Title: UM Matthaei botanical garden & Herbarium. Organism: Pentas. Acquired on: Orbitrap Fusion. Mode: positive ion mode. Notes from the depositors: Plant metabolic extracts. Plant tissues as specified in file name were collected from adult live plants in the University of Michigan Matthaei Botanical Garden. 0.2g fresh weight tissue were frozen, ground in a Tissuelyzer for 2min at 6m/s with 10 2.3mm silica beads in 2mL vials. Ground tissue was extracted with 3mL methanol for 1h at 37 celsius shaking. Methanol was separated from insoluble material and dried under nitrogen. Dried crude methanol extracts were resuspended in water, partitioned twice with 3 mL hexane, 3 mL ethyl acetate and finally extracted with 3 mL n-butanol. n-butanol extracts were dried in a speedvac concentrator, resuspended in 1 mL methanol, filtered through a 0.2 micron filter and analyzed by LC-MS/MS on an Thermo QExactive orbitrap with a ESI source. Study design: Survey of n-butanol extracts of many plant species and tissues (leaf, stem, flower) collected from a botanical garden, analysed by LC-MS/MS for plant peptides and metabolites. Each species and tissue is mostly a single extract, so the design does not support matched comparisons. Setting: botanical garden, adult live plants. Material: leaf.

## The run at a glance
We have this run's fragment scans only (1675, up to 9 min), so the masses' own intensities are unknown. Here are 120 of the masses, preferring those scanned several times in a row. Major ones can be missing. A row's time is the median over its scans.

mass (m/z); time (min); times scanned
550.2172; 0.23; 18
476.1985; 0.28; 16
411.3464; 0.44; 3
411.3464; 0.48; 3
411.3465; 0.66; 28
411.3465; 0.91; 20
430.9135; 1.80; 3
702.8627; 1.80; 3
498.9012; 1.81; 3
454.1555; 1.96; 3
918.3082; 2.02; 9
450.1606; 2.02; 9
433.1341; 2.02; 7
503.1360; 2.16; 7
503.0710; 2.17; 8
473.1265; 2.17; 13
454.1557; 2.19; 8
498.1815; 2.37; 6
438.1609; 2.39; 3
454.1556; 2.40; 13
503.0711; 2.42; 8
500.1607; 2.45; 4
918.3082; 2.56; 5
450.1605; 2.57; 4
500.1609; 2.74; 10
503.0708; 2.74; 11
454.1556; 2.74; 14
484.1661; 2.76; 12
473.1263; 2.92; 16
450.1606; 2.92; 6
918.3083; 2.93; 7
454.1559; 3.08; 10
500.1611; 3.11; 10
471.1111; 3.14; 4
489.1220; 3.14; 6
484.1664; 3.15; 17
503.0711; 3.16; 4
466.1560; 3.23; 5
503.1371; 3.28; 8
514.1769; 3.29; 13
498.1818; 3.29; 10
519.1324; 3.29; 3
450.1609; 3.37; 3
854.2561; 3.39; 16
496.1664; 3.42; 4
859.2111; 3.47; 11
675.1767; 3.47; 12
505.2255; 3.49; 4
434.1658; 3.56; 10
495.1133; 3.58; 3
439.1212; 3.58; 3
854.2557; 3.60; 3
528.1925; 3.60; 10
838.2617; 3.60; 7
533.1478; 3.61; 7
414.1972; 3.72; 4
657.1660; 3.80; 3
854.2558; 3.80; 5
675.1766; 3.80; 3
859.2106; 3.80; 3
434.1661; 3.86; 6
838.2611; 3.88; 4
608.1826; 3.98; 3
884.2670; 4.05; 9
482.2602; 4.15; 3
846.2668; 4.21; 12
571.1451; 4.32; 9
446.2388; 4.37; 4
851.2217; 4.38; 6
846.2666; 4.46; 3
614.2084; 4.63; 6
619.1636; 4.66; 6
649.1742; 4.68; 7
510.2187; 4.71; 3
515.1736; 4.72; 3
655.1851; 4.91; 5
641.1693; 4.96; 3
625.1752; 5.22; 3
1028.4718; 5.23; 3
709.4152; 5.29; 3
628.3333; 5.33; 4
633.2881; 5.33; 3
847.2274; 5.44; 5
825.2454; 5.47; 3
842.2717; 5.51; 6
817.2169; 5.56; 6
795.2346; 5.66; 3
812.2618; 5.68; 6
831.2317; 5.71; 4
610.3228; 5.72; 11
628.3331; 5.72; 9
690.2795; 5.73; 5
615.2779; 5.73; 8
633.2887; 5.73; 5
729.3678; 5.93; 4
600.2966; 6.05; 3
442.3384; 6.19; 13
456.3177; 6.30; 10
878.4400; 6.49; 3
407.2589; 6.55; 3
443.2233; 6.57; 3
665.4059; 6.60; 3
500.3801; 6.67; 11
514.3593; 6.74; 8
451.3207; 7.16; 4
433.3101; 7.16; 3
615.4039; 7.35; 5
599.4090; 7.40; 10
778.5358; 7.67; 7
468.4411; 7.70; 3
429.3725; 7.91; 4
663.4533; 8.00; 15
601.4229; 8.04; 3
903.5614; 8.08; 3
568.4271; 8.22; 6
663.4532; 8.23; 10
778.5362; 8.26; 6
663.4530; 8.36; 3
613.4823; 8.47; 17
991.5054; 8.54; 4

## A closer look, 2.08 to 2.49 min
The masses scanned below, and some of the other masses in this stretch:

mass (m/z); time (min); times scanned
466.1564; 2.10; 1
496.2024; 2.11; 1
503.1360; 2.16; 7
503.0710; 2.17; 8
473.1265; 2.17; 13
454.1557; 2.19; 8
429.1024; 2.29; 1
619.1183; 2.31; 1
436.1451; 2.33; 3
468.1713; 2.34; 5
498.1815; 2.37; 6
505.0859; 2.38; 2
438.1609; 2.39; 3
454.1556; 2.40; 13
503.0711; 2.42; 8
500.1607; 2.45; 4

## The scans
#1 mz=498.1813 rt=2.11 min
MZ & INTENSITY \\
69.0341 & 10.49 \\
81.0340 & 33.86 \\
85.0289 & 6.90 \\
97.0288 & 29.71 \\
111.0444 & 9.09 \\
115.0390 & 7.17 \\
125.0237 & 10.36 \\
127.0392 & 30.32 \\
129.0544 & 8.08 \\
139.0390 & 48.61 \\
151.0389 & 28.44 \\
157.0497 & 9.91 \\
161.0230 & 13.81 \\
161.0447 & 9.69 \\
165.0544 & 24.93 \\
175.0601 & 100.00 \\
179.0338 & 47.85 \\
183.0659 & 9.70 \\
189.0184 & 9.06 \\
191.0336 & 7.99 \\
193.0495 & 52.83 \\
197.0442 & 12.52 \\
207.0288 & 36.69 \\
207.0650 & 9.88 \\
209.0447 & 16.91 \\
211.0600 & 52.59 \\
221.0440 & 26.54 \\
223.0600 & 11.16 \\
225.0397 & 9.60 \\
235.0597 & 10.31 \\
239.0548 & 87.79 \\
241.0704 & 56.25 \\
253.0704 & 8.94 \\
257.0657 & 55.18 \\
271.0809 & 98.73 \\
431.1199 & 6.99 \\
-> Ion formula C19H32NO14+; adduct and structure open.
Peaks:
- 431.1199 = C18H23O12+
- 271.0809 = C12H15O7+
- 257.0657 = C11H13O7+
- 253.0704 = C12H13O6+
- 241.0704 = C11H13O6+
- 239.0548 = C11H11O6+
- 235.0597 = C12H11O5+
- 225.0397 = C10H9O6+
- 223.0600 = C11H11O5+
- 221.0440 = C11H9O5+
- 211.0600 = C10H11O5+
- 209.0447 = C10H9O5+
- 207.0650 = C11H11O4+
- 207.0288 = C10H7O5+
- 197.0442 = C9H9O5+
- 193.0495 = C10H9O4+
- 191.0336 = C10H7O4+
- 183.0659 = C9H11O4+
- 179.0338 = C9H7O4+
- 175.0601 = C7H11O5+
- 165.0544 = C9H9O3+
- 161.0447 = C6H9O5+
- 161.0230 = C9H5O3+
- 157.0497 = C7H9O4+
- 151.0389 = C8H7O3+
- 139.0390 = C7H7O3+
- 129.0544 = C6H9O3+
- 127.0392 = C6H7O3+
- 125.0237 = C6H5O3+
- 115.0390 = C5H7O3+
- 111.0444 = C6H7O2+
- 97.0288 = C5H5O2+
- 85.0289 = C4H5O2+
- 81.0340 = C5H5O+
- 69.0341 = C4H5O+

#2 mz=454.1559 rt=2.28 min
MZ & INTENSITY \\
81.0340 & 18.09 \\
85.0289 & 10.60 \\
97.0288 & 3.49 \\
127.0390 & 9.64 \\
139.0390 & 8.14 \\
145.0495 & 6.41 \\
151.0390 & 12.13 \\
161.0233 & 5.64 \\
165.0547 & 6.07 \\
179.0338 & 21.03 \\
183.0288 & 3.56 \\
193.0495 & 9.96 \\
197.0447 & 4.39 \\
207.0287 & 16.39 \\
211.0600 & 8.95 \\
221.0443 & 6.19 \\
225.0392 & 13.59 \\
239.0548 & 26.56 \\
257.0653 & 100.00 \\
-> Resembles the [M+NH4]+ spectrum of Feretoside (COC(=O)C1=COC(OC2OC(CO)C(O)C(O)C2O)C2C(CO)=CC(O)C12, m/z 422.1657); the precursor differs by +O2. That gives C17H24O13 ([M+NH4]+). The link is tentative.
Peaks:
- 257.0653 = C11H13O7+
- 239.0548 = C11H11O6+
- 225.0392 = C10H9O6+
- 221.0443 = C11H9O5+
- 211.0600 = C10H11O5+
- 207.0287 = C10H7O5+
- 197.0447 = C9H9O5+
- 193.0495 = C10H9O4+
- 179.0338 = C9H7O4+
- 165.0547 = C9H9O3+
- 161.0233 = C9H5O3+
- 151.0390 = C8H7O3+
- 145.0495 = C6H9O4+
- 139.0390 = C7H7O3+
- 127.0390 = C6H7O3+
- 97.0288 = C5H5O2+
- 85.0289 = C4H5O2+

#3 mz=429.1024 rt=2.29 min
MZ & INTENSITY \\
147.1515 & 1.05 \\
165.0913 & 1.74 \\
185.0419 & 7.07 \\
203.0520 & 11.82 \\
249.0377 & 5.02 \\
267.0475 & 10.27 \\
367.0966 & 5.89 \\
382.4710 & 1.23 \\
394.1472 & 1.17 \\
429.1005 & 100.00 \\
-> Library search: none. Candidate ion formulas, none certain: C23H17N4O3S+, score 0.13.

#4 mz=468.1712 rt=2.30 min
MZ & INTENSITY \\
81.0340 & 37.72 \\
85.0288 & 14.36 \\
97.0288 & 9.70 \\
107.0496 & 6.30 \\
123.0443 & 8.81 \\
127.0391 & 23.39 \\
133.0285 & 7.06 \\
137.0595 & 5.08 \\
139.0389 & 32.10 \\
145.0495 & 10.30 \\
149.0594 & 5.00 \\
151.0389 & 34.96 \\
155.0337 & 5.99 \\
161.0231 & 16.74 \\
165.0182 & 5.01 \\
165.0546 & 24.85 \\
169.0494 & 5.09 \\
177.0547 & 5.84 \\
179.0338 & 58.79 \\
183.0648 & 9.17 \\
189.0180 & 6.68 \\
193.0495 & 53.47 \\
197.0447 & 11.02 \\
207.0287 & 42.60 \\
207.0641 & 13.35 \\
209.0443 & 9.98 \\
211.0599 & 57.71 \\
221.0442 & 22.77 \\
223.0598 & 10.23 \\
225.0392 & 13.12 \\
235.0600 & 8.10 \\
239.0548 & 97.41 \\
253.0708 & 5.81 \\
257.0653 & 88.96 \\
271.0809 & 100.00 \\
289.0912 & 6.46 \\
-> Ion formula C18H30NO13+; adduct and structure open.
Peaks:
- 289.0912 = C12H17O8+
- 271.0809 = C12H15O7+
- 257.0653 = C11H13O7+
- 253.0708 = C12H13O6+
- 239.0548 = C11H11O6+
- 235.0600 = C12H11O5+
- 225.0392 = C10H9O6+
- 223.0598 = C11H11O5+
- 221.0442 = C11H9O5+
- 211.0599 = C10H11O5+
- 209.0443 = C10H9O5+
- 207.0287 = C10H7O5+
- 197.0447 = C9H9O5+
- 193.0495 = C10H9O4+
- 183.0648 = C9H11O4+
- 179.0338 = C9H7O4+
- 177.0547 = C10H9O3+
- 169.0494 = C8H9O4+
- 165.0546 = C9H9O3+
- 165.0182 = C8H5O4+
- 161.0231 = C9H5O3+
- 155.0337 = C7H7O4+
- 151.0389 = C8H7O3+
- 149.0594 = C9H9O2+
- 145.0495 = C6H9O4+
- 139.0389 = C7H7O3+
- 137.0595 = C8H9O2+
- 133.0285 = C8H5O2+
- 127.0391 = C6H7O3+
- 123.0443 = C7H7O2+
- 107.0496 = C7H7O+
- 97.0288 = C5H5O2+
- 85.0288 = C4H5O2+
- 81.0340 = C5H5O+

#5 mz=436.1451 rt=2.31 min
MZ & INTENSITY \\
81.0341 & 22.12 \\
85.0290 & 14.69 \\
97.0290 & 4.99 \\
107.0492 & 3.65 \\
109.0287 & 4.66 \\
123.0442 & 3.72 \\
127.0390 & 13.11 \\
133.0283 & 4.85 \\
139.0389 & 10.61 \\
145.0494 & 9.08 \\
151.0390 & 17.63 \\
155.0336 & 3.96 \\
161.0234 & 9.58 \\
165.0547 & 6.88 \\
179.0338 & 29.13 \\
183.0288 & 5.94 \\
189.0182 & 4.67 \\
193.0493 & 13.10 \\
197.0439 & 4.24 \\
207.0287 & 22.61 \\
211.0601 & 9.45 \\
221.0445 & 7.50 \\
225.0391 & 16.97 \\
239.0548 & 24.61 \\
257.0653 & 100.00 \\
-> Level 3: related to the [M+NH4]+ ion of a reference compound, COC(=O)C1=COC(OC2OC(CO)C(O)C(O)C2O)C2C(C)CC(=O)C12O, with +O -H2 (+13.9793 Da). So [M+NH4]+ of C17H22O12. The formula is firmer than the structure.
Peaks:
- 257.0653 = C11H13O7+
- 239.0548 = C11H11O6+
- 225.0391 = C10H9O6+
- 221.0445 = C11H9O5+
- 211.0601 = C10H11O5+
- 207.0287 = C10H7O5+
- 193.0493 = C10H9O4+
- 179.0338 = C9H7O4+
- 165.0547 = C9H9O3+
- 161.0234 = C9H5O3+
- 155.0336 = C7H7O4+
- 151.0390 = C8H7O3+
- 145.0494 = C6H9O4+
- 133.0283 = C8H5O2+
- 127.0390 = C6H7O3+
- 123.0442 = C7H7O2+
- 109.0287 = C6H5O2+
- 107.0492 = C7H7O+
- 97.0290 = C5H5O2+
- 85.0290 = C4H5O2+
- 81.0341 = C5H5O+

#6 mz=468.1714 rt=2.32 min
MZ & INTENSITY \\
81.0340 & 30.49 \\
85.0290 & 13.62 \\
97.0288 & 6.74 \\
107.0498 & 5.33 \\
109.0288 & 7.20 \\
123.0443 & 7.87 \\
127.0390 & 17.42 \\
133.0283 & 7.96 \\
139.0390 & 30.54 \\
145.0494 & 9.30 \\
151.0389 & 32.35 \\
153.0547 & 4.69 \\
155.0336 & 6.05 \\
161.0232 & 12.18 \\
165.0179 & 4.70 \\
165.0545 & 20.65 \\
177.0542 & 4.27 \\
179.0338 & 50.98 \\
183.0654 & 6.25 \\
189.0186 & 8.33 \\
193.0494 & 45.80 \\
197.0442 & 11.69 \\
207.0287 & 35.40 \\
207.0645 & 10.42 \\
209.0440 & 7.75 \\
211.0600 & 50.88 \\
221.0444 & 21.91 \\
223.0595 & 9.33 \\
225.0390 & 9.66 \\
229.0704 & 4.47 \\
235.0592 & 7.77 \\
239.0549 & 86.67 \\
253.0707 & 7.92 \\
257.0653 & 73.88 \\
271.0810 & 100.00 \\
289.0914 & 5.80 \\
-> Ion formula C18H30NO13+; adduct and structure open.
Peaks:
- 289.0914 = C12H17O8+
- 271.0810 = C12H15O7+
- 257.0653 = C11H13O7+
- 253.0707 = C12H13O6+
- 239.0549 = C11H11O6+
- 235.0592 = C12H11O5+
- 229.0704 = C10H13O6+
- 225.0390 = C10H9O6+
- 223.0595 = C11H11O5+
- 221.0444 = C11H9O5+
- 211.0600 = C10H11O5+
- 209.0440 = C10H9O5+
- 207.0645 = C11H11O4+
- 207.0287 = C10H7O5+
- 197.0442 = C9H9O5+
- 193.0494 = C10H9O4+
- 183.0654 = C9H11O4+
- 179.0338 = C9H7O4+
- 177.0542 = C10H9O3+
- 165.0545 = C9H9O3+
- 165.0179 = C8H5O4+
- 161.0232 = C9H5O3+
- 155.0336 = C7H7O4+
- 153.0547 = C8H9O3+
- 151.0389 = C8H7O3+
- 145.0494 = C6H9O4+
- 139.0390 = C7H7O3+
- 133.0283 = C8H5O2+
- 127.0390 = C6H7O3+
- 123.0443 = C7H7O2+
- 109.0288 = C6H5O2+
- 107.0498 = C7H7O+
- 97.0288 = C5H5O2+
- 85.0290 = C4H5O2+
- 81.0340 = C5H5O+

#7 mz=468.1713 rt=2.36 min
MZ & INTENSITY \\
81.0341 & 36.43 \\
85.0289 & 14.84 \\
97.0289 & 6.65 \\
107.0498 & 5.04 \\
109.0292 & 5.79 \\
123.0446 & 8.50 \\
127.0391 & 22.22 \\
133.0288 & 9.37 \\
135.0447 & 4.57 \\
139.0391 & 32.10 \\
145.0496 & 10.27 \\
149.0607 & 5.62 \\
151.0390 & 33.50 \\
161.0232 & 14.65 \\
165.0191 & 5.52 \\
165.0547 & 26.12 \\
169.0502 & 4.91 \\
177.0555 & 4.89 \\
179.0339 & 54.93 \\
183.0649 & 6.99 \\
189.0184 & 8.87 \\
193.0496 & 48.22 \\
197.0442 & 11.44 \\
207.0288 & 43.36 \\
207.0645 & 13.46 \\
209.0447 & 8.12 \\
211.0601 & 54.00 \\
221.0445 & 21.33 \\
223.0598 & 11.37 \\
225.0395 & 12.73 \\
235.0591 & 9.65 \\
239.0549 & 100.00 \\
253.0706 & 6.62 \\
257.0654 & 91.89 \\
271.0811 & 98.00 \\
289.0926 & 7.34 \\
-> Ion formula C18H30NO13+; adduct and structure open.
Peaks:
- 289.0926 = C12H17O8+
- 271.0811 = C12H15O7+
- 257.0654 = C11H13O7+
- 253.0706 = C12H13O6+
- 239.0549 = C11H11O6+
- 225.0395 = C10H9O6+
- 223.0598 = C11H11O5+
- 221.0445 = C11H9O5+
- 211.0601 = C10H11O5+
- 209.0447 = C10H9O5+
- 207.0645 = C11H11O4+
- 207.0288 = C10H7O5+
- 197.0442 = C9H9O5+
- 193.0496 = C10H9O4+
- 183.0649 = C9H11O4+
- 179.0339 = C9H7O4+
- 177.0555 = C10H9O3+
- 169.0502 = C8H9O4+
- 165.0547 = C9H9O3+
- 165.0191 = C8H5O4+
- 161.0232 = C9H5O3+
- 151.0390 = C8H7O3+
- 149.0607 = C9H9O2+
- 145.0496 = C6H9O4+
- 139.0391 = C7H7O3+
- 135.0447 = C8H7O2+
- 133.0288 = C8H5O2+
- 127.0391 = C6H7O3+
- 123.0446 = C7H7O2+
- 109.0292 = C6H5O2+
- 107.0498 = C7H7O+
- 97.0289 = C5H5O2+
- 85.0289 = C4H5O2+
- 81.0341 = C5H5O+

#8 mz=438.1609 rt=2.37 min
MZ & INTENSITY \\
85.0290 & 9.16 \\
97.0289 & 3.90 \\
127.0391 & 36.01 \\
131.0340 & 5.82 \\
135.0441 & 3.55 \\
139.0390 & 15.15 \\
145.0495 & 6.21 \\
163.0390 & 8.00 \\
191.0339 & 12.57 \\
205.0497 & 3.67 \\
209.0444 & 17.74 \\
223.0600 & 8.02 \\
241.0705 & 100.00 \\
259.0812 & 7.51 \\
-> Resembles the [M+NH4]+ spectrum of Morroniside (COC(=O)C1=COC(OC2OC(CO)C(O)C(O)C2O)C2C(C)OC(O)CC12, m/z 424.1813); the precursor differs by +O -H2. So [M+NH4]+ of C17H24O12. The scaffold is a hypothesis.
Peaks:
- 241.0705 = C11H13O6+
- 223.0600 = C11H11O5+
- 209.0444 = C10H9O5+
- 205.0497 = C11H9O4+
- 191.0339 = C10H7O4+
- 163.0390 = C9H7O3+
- 139.0390 = C7H7O3+
- 131.0340 = C5H7O4+
- 127.0391 = C6H7O3+

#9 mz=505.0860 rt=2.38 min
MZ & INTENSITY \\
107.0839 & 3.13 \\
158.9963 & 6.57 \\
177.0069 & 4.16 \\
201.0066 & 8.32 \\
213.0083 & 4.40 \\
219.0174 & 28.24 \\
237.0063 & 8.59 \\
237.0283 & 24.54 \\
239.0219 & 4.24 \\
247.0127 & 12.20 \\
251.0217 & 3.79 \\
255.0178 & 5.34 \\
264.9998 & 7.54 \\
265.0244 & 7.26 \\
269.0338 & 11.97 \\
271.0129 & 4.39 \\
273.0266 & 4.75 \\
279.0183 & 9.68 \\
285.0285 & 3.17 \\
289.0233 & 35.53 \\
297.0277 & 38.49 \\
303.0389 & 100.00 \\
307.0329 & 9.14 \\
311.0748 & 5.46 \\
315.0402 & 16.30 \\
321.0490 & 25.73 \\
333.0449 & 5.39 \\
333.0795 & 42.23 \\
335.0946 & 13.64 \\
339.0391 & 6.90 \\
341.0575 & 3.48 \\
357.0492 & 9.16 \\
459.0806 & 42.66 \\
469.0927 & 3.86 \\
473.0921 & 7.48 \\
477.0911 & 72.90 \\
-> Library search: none. Candidate ion formulas, none certain: C25H17N2O10+, score 0.09. Precursor loses CO to 477.0911, CH2O2 to 459.0806.

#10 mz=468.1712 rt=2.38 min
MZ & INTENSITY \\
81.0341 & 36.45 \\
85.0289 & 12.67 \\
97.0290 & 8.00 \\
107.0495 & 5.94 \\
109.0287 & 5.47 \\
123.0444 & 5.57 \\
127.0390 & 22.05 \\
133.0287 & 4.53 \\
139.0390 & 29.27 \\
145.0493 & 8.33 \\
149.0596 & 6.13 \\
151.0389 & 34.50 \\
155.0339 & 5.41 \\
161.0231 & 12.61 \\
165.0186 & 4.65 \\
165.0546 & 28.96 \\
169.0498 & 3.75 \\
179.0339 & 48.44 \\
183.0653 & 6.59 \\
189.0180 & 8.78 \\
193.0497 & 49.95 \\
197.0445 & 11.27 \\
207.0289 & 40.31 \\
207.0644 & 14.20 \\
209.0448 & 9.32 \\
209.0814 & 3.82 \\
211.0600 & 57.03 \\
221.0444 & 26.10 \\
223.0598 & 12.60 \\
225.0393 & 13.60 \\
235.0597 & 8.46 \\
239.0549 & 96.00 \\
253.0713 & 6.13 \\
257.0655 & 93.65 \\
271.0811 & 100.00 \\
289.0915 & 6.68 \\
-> Ion formula C18H30NO13+; adduct and structure open.
Peaks:
- 289.0915 = C12H17O8+
- 271.0811 = C12H15O7+
- 257.0655 = C11H13O7+
- 253.0713 = C12H13O6+
- 239.0549 = C11H11O6+
- 235.0597 = C12H11O5+
- 225.0393 = C10H9O6+
- 223.0598 = C11H11O5+
- 221.0444 = C11H9O5+
- 211.0600 = C10H11O5+
- 209.0448 = C10H9O5+
- 207.0644 = C11H11O4+
- 207.0289 = C10H7O5+
- 197.0445 = C9H9O5+
- 193.0497 = C10H9O4+
- 183.0653 = C9H11O4+
- 179.0339 = C9H7O4+
- 165.0546 = C9H9O3+
- 165.0186 = C8H5O4+
- 161.0231 = C9H5O3+
- 155.0339 = C7H7O4+
- 151.0389 = C8H7O3+
- 149.0596 = C9H9O2+
- 145.0493 = C6H9O4+
- 139.0390 = C7H7O3+
- 133.0287 = C8H5O2+
- 127.0390 = C6H7O3+
- 123.0444 = C7H7O2+
- 109.0287 = C6H5O2+
- 107.0495 = C7H7O+
- 97.0290 = C5H5O2+
- 85.0289 = C4H5O2+
- 81.0341 = C5H5O+

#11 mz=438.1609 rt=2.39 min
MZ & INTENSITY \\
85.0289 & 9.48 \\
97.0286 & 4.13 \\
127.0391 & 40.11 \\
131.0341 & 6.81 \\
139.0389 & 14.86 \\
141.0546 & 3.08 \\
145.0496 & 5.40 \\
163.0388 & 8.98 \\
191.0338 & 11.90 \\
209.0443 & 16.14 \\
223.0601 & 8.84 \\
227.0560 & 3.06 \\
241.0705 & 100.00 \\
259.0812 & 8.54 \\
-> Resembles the [M+NH4]+ spectrum of Morroniside (COC(=O)C1=COC(OC2OC(CO)C(O)C(O)C2O)C2C(C)OC(O)CC12, m/z 424.1813); the precursor differs by +O -H2. Formula C17H24O12, [M+NH4]+. Treat the relationship as a lead only.
Peaks:
- 241.0705 = C11H13O6+
- 223.0601 = C11H11O5+
- 209.0443 = C10H9O5+
- 191.0338 = C10H7O4+
- 163.0388 = C9H7O3+
- 141.0546 = C7H9O3+
- 139.0389 = C7H7O3+
- 131.0341 = C5H7O4+
- 127.0391 = C6H7O3+

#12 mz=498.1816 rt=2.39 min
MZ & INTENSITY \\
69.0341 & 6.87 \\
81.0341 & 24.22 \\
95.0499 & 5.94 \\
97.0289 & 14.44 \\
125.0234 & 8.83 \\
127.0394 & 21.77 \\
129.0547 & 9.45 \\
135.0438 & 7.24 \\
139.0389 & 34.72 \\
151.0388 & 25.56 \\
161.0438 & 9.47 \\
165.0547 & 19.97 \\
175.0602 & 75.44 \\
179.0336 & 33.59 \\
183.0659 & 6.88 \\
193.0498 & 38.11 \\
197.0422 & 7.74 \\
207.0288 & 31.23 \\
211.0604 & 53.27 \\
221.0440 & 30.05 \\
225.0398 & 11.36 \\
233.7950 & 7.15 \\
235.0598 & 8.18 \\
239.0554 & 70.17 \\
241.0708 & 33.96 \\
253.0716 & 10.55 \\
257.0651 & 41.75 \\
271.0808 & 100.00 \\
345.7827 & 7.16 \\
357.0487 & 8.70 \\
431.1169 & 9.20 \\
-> Ion formula C19H32NO14+; adduct and structure open. Likely class: Prenol lipids.
Peaks:
- 431.1169 = C18H23O12+
- 271.0808 = C12H15O7+
- 257.0651 = C11H13O7+
- 253.0716 = C12H13O6+
- 241.0708 = C11H13O6+
- 239.0554 = C11H11O6+
- 235.0598 = C12H11O5+
- 225.0398 = C10H9O6+
- 221.0440 = C11H9O5+
- 211.0604 = C10H11O5+
- 207.0288 = C10H7O5+
- 193.0498 = C10H9O4+
- 183.0659 = C9H11O4+
- 179.0336 = C9H7O4+
- 175.0602 = C7H11O5+
- 165.0547 = C9H9O3+
- 161.0438 = C6H9O5+
- 151.0388 = C8H7O3+
- 139.0389 = C7H7O3+
- 135.0438 = C8H7O2+
- 129.0547 = C6H9O3+
- 127.0394 = C6H7O3+
- 125.0234 = C6H5O3+
- 97.0289 = C5H5O2+
- 95.0499 = C6H7O+
- 81.0341 = C5H5O+
- 69.0341 = C4H5O+

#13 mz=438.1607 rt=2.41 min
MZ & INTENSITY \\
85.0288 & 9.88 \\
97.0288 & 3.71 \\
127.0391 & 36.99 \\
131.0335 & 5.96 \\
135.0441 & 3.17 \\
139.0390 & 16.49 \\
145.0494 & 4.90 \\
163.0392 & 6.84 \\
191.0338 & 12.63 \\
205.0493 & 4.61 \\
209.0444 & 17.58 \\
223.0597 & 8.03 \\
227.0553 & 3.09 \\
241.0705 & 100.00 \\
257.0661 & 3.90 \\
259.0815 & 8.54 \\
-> C17H28NO12+; most likely C17H24O12 as [M+NH4]+. No structure assigned. Likely class: Prenol lipids.
Structure candidates for C17H24O12 [M+NH4]+, most likely first:
- Secogaliosdie, COC(=O)C1=COC(OC2OC(CO)C(O)C(O)C2O)C2C1CC1OC(O)C2O1: 0.09
- 10-Carboxyloganin, COC(=O)C1=COC(OC2OC(CO)C(O)C(O)C2O)C2C1CC(O)C2C(=O)O: 0.04
- none of these: 0.87
Peaks:
- 259.0815 = C11H15O7+
- 241.0705 = C11H13O6+
- 223.0597 = C11H11O5+
- 209.0444 = C10H9O5+
- 205.0493 = C11H9O4+
- 191.0338 = C10H7O4+
- 163.0392 = C9H7O3+
- 145.0494 = C6H9O4+
- 139.0390 = C7H7O3+
- 131.0335 = C5H7O4+
- 127.0391 = C6H7O3+
- 85.0288 = C4H5O2+

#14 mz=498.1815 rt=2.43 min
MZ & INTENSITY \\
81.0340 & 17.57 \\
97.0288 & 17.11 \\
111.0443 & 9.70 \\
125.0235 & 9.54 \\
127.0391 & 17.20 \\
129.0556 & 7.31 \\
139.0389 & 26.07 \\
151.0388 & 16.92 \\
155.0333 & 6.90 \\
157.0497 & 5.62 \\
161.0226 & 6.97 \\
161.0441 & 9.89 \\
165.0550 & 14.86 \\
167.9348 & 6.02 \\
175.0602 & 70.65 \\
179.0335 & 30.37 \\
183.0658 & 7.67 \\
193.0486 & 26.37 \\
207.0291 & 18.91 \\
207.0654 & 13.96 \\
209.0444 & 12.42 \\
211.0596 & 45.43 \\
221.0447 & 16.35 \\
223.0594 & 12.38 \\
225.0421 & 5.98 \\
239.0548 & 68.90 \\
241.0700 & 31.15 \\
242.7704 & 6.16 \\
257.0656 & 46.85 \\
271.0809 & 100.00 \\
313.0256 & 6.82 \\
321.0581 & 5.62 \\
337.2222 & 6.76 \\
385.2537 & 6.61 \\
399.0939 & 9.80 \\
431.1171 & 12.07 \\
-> Ion formula C19H32NO14+; adduct and structure open.
Peaks:
- 431.1171 = C18H23O12+
- 399.0939 = C17H19O11+
- 271.0809 = C12H15O7+
- 257.0656 = C11H13O7+
- 241.0700 = C11H13O6+
- 239.0548 = C11H11O6+
- 223.0594 = C11H11O5+
- 221.0447 = C11H9O5+
- 211.0596 = C10H11O5+
- 209.0444 = C10H9O5+
- 207.0654 = C11H11O4+
- 207.0291 = C10H7O5+
- 183.0658 = C9H11O4+
- 179.0335 = C9H7O4+
- 175.0602 = C7H11O5+
- 165.0550 = C9H9O3+
- 161.0441 = C6H9O5+
- 161.0226 = C9H5O3+
- 157.0497 = C7H9O4+
- 155.0333 = C7H7O4+
- 151.0388 = C8H7O3+
- 139.0389 = C7H7O3+
- 129.0556 = C6H9O3+
- 127.0391 = C6H7O3+
- 125.0235 = C6H5O3+
- 111.0443 = C6H7O2+
- 97.0288 = C5H5O2+
- 81.0340 = C5H5O+

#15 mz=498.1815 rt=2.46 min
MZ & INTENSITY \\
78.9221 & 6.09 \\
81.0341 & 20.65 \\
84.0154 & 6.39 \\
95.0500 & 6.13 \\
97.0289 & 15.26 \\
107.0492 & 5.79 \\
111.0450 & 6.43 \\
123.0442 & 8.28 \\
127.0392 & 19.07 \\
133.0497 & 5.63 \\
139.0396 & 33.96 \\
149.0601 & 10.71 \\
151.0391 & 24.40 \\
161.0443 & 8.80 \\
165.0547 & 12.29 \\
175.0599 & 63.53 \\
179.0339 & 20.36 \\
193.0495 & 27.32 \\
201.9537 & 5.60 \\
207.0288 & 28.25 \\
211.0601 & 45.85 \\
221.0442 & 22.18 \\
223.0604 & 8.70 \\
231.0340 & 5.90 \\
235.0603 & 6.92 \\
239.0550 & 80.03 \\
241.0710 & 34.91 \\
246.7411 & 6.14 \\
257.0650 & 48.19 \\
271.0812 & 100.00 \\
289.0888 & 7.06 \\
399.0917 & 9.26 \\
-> Ion formula C19H32NO14+; adduct and structure open.
Peaks:
- 399.0917 = C17H19O11+
- 271.0812 = C12H15O7+
- 257.0650 = C11H13O7+
- 241.0710 = C11H13O6+
- 239.0550 = C11H11O6+
- 235.0603 = C12H11O5+
- 223.0604 = C11H11O5+
- 221.0442 = C11H9O5+
- 211.0601 = C10H11O5+
- 207.0288 = C10H7O5+
- 193.0495 = C10H9O4+
- 179.0339 = C9H7O4+
- 175.0599 = C7H11O5+
- 165.0547 = C9H9O3+
- 161.0443 = C6H9O5+
- 151.0391 = C8H7O3+
- 149.0601 = C9H9O2+
- 139.0396 = C7H7O3+
- 133.0497 = C5H9O4+
- 127.0392 = C6H7O3+
- 123.0442 = C7H7O2+
- 111.0450 = C6H7O2+
- 107.0492 = C7H7O+
- 97.0289 = C5H5O2+
- 95.0500 = C6H7O+
- 81.0341 = C5H5O+

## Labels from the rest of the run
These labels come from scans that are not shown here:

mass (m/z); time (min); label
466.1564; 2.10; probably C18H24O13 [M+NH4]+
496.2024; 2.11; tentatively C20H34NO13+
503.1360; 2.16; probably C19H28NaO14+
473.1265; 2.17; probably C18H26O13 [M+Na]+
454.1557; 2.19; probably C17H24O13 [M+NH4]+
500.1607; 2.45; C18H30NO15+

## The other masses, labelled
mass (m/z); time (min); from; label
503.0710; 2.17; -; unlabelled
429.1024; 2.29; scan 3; unlabelled
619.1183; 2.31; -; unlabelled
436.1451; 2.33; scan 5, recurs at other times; probably C17H22O12 [M+NH4]+ (perhaps background, or a peak's tail)
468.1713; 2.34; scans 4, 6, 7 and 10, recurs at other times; C18H30NO13+ (perhaps background, or a peak's tail)
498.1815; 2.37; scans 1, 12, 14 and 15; C19H32NO14+
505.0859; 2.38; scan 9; unlabelled
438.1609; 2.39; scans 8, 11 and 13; probably C17H24O12 [M+NH4]+
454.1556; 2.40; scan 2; probably C17H24O13 [M+NH4]+
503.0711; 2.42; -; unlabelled